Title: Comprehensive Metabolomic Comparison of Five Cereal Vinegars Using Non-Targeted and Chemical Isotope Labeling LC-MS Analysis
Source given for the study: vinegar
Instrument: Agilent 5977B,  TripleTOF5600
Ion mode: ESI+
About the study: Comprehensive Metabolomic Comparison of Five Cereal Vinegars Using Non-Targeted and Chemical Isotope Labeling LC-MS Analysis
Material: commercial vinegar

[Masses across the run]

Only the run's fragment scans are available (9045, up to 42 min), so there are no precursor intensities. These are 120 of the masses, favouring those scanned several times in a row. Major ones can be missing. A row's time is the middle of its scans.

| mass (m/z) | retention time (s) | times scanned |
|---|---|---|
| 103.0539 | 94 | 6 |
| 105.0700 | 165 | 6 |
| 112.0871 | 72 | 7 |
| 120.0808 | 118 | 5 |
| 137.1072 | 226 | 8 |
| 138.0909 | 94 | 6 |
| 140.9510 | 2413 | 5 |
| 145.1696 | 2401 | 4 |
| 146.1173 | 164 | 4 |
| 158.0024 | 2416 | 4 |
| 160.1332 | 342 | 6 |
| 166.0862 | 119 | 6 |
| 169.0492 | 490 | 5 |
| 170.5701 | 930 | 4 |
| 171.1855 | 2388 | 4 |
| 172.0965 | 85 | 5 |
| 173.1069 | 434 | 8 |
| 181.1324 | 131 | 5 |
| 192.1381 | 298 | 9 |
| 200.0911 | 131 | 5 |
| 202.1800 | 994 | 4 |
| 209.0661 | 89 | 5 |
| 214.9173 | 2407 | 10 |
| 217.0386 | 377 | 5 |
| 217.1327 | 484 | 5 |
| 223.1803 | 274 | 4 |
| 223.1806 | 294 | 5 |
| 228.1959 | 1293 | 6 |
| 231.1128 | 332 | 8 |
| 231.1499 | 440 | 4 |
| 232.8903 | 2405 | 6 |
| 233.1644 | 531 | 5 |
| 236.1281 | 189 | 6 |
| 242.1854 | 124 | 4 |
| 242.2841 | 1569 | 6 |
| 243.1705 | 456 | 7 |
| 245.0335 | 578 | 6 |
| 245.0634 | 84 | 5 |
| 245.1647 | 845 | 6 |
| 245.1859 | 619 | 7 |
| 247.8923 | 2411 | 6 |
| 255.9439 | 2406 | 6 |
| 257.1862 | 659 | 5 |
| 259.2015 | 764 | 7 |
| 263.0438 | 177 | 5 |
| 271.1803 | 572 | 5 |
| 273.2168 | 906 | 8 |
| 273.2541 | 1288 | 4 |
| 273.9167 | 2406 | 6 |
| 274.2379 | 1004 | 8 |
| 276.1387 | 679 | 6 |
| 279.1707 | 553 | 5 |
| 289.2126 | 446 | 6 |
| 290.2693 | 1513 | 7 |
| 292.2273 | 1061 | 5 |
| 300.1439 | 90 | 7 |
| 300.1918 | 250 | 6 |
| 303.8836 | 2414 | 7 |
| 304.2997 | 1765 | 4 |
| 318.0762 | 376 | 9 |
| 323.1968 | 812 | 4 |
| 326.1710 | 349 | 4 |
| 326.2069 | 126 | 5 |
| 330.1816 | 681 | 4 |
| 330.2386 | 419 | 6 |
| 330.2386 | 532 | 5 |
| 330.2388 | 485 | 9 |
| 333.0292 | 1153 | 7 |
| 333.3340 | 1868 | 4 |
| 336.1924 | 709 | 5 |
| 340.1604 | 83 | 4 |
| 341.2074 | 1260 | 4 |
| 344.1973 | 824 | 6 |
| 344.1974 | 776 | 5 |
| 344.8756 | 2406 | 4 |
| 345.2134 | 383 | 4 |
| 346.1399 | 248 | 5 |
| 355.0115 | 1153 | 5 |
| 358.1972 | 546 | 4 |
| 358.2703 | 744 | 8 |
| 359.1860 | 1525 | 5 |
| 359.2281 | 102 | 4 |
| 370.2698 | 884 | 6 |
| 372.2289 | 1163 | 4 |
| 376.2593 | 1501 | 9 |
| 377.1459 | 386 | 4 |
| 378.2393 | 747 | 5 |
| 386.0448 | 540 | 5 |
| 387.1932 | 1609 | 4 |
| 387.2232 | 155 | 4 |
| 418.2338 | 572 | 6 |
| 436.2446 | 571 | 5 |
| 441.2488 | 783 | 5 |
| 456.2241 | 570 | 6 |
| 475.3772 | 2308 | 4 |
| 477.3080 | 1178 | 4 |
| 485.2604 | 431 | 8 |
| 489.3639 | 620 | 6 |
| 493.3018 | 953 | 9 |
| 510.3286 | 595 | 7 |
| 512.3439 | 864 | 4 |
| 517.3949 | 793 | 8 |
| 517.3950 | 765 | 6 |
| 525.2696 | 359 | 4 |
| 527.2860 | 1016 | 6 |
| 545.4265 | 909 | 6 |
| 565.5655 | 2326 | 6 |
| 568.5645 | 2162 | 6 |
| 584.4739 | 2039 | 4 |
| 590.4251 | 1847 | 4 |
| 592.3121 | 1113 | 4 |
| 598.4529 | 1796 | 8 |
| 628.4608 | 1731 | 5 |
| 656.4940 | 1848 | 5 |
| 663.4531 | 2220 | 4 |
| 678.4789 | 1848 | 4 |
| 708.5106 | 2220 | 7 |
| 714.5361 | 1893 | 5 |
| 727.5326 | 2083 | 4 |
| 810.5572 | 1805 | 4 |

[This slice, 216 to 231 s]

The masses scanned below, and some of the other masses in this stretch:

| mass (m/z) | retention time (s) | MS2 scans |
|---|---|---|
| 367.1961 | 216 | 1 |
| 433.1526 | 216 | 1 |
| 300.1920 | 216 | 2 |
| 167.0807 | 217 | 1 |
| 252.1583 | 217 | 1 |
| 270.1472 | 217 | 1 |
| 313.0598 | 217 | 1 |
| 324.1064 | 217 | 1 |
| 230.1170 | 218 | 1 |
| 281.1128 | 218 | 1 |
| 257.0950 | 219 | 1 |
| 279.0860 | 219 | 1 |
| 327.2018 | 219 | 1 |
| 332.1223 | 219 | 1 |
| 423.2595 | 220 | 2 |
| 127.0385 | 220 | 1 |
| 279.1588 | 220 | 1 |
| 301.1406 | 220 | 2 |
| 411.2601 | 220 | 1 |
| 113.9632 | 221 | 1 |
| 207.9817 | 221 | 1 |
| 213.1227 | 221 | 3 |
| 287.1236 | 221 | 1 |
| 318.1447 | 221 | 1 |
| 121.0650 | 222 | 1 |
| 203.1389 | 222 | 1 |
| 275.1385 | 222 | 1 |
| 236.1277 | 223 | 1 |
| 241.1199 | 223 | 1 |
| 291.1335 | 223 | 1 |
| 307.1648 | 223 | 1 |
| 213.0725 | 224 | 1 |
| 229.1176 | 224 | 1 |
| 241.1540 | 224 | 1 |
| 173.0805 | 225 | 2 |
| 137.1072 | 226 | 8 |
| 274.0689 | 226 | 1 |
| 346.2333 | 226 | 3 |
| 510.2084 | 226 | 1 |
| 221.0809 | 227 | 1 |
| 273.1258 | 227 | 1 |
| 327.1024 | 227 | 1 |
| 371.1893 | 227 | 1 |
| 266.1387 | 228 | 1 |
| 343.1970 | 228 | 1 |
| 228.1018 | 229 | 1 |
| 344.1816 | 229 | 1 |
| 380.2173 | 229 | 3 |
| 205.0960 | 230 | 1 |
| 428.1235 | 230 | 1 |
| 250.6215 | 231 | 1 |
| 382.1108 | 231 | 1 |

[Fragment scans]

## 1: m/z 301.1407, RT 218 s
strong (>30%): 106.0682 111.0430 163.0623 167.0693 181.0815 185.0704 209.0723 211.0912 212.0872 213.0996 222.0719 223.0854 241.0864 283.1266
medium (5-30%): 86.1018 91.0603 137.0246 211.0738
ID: Composition C16H22NaO4+; not identified further. This ion alone may not settle the call.

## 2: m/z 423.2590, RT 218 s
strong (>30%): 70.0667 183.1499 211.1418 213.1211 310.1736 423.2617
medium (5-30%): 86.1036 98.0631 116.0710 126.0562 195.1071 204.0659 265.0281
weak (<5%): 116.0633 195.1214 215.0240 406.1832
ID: C21H35N4O5+; most likely C21H34N4O5 as [M+H]+. No structure assigned.

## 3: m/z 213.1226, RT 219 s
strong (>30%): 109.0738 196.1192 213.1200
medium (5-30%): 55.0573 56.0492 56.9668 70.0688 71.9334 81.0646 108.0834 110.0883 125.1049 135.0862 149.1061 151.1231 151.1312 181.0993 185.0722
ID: Mass differences fit CH2O2 + H2O to 149.1061. By mass alone: 151.1231 C9H15N2+, 56.0492 C3H6N+.

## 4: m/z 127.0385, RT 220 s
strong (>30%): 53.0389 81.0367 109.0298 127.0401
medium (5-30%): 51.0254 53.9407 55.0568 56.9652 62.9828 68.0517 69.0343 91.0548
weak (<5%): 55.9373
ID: Best ion formula, uncertain: C6H7O3+. The call may need more than this one scan.

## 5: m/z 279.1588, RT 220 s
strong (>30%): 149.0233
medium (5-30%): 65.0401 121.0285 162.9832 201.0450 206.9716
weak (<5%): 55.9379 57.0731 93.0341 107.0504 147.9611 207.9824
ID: Tentatively Dibutyl phthalate, CCCCOC(=O)c1ccccc1C(=O)OCCCC or a related isomer (C16H22O4, [M+H]+). Likely class: Benzene and substituted derivatives.
Peak assignments:
- 121.0285 C7H5O2+
- 149.0233 C8H5O3+

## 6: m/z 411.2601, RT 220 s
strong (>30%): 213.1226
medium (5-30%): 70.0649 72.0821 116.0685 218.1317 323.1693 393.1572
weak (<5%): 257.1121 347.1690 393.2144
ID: [M+H]+ of C20H34N4O5; probably CC(C)C(N)C(=O)NC(C(=O)N1CCCC1C(=O)N1CCCC1C(=O)O)C(C)C or a near isomer.
Peak assignments:
- 70.0649 C4H8N+
- 213.1226 C10H17N2O3+
- 218.1317 C14H18O2+•

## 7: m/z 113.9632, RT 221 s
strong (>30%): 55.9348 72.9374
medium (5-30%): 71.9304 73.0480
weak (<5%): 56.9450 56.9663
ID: Likely inorganic or metal-containing ion.

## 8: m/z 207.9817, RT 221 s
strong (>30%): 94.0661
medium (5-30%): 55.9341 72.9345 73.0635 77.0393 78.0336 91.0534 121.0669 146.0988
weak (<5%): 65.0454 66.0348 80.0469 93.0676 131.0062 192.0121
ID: No annotation.

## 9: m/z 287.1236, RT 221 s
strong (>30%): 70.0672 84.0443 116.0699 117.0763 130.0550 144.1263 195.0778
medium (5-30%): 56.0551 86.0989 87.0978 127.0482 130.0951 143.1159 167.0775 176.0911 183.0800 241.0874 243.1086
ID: Composition C12H19N2O6+; not identified further. This scan alone may not settle the call.

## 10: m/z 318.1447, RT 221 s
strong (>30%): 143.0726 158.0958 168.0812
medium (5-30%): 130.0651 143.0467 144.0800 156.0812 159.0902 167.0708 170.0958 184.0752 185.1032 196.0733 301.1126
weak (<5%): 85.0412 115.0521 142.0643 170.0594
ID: C16H20N3O4+; most likely C16H19N3O4 as [M+H]+. No structure assigned.
Structure candidates for C16H19N3O4 [M+H]+, most likely first:
- CC1NC(C(=O)NC(CO)C(=O)O)Cc2c1[nH]c1ccccc21 (in silico): 0.19
- other: 0.81
Peak assignments:
- 130.0651 C9H8N+
- 142.0643 C10H8N+
- 143.0726 C10H9N+•
- 144.0800 C10H10N+
- 156.0812 C11H10N+
- 158.0958 C11H12N+
- 167.0708 C9H11O3+
- 168.0812 C12H10N+
- 170.0594 C11H8NO+
- 170.0958 C12H12N+
- 184.0752 C12H10NO+

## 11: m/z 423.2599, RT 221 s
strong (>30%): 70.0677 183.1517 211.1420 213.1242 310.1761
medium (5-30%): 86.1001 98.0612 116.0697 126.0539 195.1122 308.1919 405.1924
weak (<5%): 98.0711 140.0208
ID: By mass alone: 116.0697 C5H10NO2+, 98.0612 C5H8NO+.

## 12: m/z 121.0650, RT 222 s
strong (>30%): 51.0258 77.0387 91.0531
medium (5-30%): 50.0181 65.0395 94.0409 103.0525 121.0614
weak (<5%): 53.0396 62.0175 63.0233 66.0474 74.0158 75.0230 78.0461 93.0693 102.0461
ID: Composition C8H9O+; not identified further.

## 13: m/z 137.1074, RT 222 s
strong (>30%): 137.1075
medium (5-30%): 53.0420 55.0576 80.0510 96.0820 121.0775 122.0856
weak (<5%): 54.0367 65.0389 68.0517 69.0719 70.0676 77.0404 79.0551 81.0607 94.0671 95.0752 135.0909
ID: Composition C8H13N2+; not identified further. This scan alone may not settle the call.

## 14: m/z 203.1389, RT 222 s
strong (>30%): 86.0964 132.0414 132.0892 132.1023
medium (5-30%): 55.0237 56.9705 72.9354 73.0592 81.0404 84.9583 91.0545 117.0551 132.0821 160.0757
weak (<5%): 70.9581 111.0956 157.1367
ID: C9H19N2O3+; most likely C9H18N2O3 as [M+H]+. No structure assigned.
Structure candidates for C9H18N2O3 [M+H]+, most likely first:
- Ala-Ile, CCC(C)C(NC(=O)C(C)N)C(=O)O: 0.38
- Ala-Leu, CC(C)CC(NC(=O)C(C)N)C(=O)O: 0.16
- other: 0.46
Peak assignments:
- 86.0964 C5H12N+
- 91.0545 C7H7+
- 117.0551 C5H9O3+
- 132.0821 C9H10N+
- 132.1023 C6H14NO2+

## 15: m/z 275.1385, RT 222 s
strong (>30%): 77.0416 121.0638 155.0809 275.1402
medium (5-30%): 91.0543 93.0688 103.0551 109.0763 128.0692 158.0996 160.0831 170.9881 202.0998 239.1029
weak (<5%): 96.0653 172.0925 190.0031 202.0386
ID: C15H19N2O3+; most likely C15H18N2O3 as [M+H]+. No structure assigned.
Peak assignments:
- 91.0543 C7H7+
- 103.0551 C8H7+
- 109.0763 C6H9N2+
- 155.0809 C7H11N2O2+
- 275.1402 C15H19N2O3+ precursor

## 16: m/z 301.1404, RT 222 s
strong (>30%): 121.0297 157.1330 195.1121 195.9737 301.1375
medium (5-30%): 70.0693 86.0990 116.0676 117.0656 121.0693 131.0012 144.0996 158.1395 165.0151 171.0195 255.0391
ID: By mass alone: 117.0656 C4H9N2O2+.

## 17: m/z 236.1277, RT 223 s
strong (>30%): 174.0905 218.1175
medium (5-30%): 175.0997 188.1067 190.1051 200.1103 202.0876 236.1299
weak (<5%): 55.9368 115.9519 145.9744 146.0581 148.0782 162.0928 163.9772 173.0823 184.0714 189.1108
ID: C13H18NO3+; most likely C13H17NO3 as [M+H]+. No structure assigned.
Peak assignments:
- 174.0905 C11H12NO+
- 175.0997 C11H13NO+•
- 188.1067 C12H14NO+
- 202.0876 C12H12NO2+
- 218.1175 C13H16NO2+
- 236.1299 C13H18NO3+ precursor

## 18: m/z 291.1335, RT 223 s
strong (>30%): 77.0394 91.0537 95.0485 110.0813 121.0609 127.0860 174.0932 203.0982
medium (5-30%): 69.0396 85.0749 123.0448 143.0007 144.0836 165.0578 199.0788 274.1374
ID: Tentative formulas, best first: C15H19N2O4+ 0.64. If right, neutral C15H18N2O4, [M+H]+. Under C15H19N2O4+: assigned product ions: 127.0860 C6H11N2O+, 123.0448 C7H7O2+, 121.0609 C3H9N2O3+, 95.0485 C6H7O+, 91.0537 C7H7+, 77.0394 C6H5+.

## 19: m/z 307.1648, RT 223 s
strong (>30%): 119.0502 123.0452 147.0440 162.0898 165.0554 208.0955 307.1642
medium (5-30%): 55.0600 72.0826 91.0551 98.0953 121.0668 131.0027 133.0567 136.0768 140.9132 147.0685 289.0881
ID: By mass alone: 136.0768 C8H10NO+, 123.0452 C7H7O2+, 91.0551 C7H7+. Commonly read as 136.0768 (tyrosine immonium), 91.0551 (benzyl or tropylium), though other structures fit.

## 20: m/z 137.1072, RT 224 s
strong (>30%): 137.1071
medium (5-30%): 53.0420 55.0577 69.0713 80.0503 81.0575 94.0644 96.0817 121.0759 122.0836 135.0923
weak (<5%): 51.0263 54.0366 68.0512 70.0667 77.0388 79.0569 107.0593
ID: Composition C8H13N2+; not identified further.
Peak assignments:
- 77.0388 C6H5+
- 80.0503 C5H6N+
- 94.0644 C6H8N+
- 96.0817 C6H10N+
- 121.0759 C7H9N2+
- 122.0836 C7H10N2+•
- 137.1071 C8H13N2+ precursor

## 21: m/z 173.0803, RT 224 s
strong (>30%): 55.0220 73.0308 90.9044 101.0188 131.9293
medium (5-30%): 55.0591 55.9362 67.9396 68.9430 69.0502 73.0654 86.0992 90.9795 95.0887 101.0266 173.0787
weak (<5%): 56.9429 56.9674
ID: Best ion formula, uncertain: C8H13O4+. The call may need more than this one scan. Some main peaks are unassigned, so the spectrum may be mixed.

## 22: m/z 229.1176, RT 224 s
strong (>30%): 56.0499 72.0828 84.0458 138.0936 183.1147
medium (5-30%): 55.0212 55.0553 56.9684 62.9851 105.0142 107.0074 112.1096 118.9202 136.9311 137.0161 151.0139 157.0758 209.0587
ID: Composition C10H17N2O4+; not identified further.

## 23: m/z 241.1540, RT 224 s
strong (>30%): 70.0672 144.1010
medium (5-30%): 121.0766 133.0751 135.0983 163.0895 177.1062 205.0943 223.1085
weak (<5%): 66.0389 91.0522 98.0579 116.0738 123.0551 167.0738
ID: Best ion formula, uncertain: C12H21N2O3+. Some main peaks are unassigned, so the spectrum may be mixed.

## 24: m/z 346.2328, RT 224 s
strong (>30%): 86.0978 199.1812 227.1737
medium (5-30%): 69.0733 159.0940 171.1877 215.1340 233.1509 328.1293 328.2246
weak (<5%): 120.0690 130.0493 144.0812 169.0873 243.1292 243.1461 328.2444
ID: Composition C16H32N3O5+; not identified further. This scan alone may not settle the call.

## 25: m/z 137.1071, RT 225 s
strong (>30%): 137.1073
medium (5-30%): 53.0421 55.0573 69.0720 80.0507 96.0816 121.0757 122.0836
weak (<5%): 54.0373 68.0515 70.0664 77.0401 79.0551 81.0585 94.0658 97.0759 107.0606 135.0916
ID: Composition C8H13N2+; not identified further.
Peak assignments:
- 79.0551 C6H7+
- 80.0507 C5H6N+
- 94.0658 C6H8N+
- 96.0816 C6H10N+
- 97.0759 C5H9N2+
- 107.0606 C6H7N2+
- 121.0757 C7H9N2+
- 122.0836 C7H10N2+•
- 137.1073 C8H13N2+ precursor

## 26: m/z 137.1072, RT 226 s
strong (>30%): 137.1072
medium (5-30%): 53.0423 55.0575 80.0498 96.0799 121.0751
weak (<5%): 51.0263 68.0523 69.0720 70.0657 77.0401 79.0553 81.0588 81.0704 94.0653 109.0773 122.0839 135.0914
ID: Composition C8H13N2+; not identified further.
Peak assignments:
- 70.0657 C4H8N+
- 79.0553 C6H7+
- 80.0498 C5H6N+
- 81.0704 C6H9+
- 94.0653 C6H8N+
- 96.0799 C6H10N+
- 109.0773 C6H9N2+
- 121.0751 C7H9N2+
- 122.0839 C7H10N2+•
- 137.1072 C8H13N2+ precursor

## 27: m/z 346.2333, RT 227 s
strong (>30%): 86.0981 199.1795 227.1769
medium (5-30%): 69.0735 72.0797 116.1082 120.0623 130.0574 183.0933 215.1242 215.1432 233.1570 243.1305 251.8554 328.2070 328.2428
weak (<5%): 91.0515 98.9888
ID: Composition C16H32N3O5+; not identified further. This scan alone may not settle the call.

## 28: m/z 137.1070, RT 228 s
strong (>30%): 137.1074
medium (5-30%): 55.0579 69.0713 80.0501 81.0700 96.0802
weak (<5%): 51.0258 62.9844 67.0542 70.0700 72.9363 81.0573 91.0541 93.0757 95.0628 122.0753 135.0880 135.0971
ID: Composition C8H13N2+; not identified further. This scan alone may not settle the call.

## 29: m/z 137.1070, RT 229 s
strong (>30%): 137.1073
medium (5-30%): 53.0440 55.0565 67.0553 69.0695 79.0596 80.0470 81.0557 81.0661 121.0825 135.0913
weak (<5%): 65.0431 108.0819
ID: Composition C8H13N2+; not identified further.

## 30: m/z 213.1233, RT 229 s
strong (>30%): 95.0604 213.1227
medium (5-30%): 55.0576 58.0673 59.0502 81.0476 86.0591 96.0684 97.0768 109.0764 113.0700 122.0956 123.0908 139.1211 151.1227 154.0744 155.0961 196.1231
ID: C10H17N2O3+; most likely C10H16N2O3 as [M+H]+. No structure assigned.
Peak assignments:
- 59.0502 C3H7O+
- 86.0591 C4H8NO+
- 95.0604 C5H7N2+
- 97.0768 C5H9N2+
- 109.0764 C6H9N2+
- 113.0700 C5H9N2O+
- 122.0956 C8H12N+
- 123.0908 C7H11N2+
- 151.1227 C9H15N2+
- 154.0744 C7H10N2O2+•
- 213.1227 C10H17N2O3+ precursor

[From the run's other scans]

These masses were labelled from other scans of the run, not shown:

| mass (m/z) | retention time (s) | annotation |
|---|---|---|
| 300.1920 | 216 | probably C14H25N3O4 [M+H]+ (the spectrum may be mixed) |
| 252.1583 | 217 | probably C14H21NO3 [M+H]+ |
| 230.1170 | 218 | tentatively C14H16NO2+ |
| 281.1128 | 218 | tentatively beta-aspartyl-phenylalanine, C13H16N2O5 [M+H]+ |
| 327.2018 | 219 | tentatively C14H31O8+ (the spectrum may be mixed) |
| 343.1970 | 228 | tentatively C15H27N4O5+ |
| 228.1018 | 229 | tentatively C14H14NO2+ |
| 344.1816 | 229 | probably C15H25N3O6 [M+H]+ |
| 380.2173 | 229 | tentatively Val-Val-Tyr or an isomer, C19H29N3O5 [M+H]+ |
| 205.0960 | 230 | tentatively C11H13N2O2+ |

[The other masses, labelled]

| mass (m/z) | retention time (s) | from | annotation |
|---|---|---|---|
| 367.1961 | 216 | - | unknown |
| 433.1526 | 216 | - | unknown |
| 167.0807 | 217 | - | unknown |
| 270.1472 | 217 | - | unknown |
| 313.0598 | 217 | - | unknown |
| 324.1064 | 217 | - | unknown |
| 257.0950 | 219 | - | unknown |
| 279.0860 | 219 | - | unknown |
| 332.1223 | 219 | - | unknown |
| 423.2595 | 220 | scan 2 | probably C21H34N4O5 [M+H]+ |
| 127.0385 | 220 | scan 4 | tentatively C6H7O3+ |
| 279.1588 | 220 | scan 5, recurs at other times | tentatively Dibutyl phthalate or an isomer, C16H22O4 [M+H]+, usually a lab contaminant (perhaps background, or a peak's tail) |
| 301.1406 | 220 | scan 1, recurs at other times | probably C16H22NaO4+ (perhaps background, or a peak's tail) |
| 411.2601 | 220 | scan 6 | likely CC(C)C(N)C(=O)NC(C(=O)N1CCCC1C(=O)N1CCCC1C(=O)O)C(C)C or an isomer, C20H34N4O5 [M+H]+ |
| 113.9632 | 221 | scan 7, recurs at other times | probably an inorganic or metal-containing ion (perhaps background, or a peak's tail) |
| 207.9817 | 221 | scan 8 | unknown |
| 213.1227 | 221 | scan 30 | probably C10H16N2O3 [M+H]+ |
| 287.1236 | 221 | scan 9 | probably C12H19N2O6+ |
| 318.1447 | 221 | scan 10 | probably C16H19N3O4 [M+H]+ |
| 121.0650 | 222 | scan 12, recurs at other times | probably C8H9O+ (perhaps background, or a peak's tail) |
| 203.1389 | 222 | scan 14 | probably C9H18N2O3 [M+H]+ |
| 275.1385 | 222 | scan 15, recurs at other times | probably C15H18N2O3 [M+H]+ (perhaps background, or a peak's tail) |
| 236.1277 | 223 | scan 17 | probably C13H17NO3 [M+H]+ |
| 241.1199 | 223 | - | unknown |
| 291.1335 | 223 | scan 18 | unknown |
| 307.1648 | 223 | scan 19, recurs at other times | unknown (perhaps background, or a peak's tail) |
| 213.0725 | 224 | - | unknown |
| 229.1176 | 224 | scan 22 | probably C10H17N2O4+ |
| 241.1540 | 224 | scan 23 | tentatively C12H21N2O3+ (the spectrum may be mixed) |
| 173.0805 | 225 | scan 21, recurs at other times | tentatively C8H13O4+ (the spectrum may be mixed) (perhaps background, or a peak's tail) |
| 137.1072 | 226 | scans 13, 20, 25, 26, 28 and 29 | probably C8H13N2+ |
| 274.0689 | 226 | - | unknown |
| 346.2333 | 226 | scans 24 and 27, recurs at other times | probably C16H32N3O5+ (perhaps background, or a peak's tail) |
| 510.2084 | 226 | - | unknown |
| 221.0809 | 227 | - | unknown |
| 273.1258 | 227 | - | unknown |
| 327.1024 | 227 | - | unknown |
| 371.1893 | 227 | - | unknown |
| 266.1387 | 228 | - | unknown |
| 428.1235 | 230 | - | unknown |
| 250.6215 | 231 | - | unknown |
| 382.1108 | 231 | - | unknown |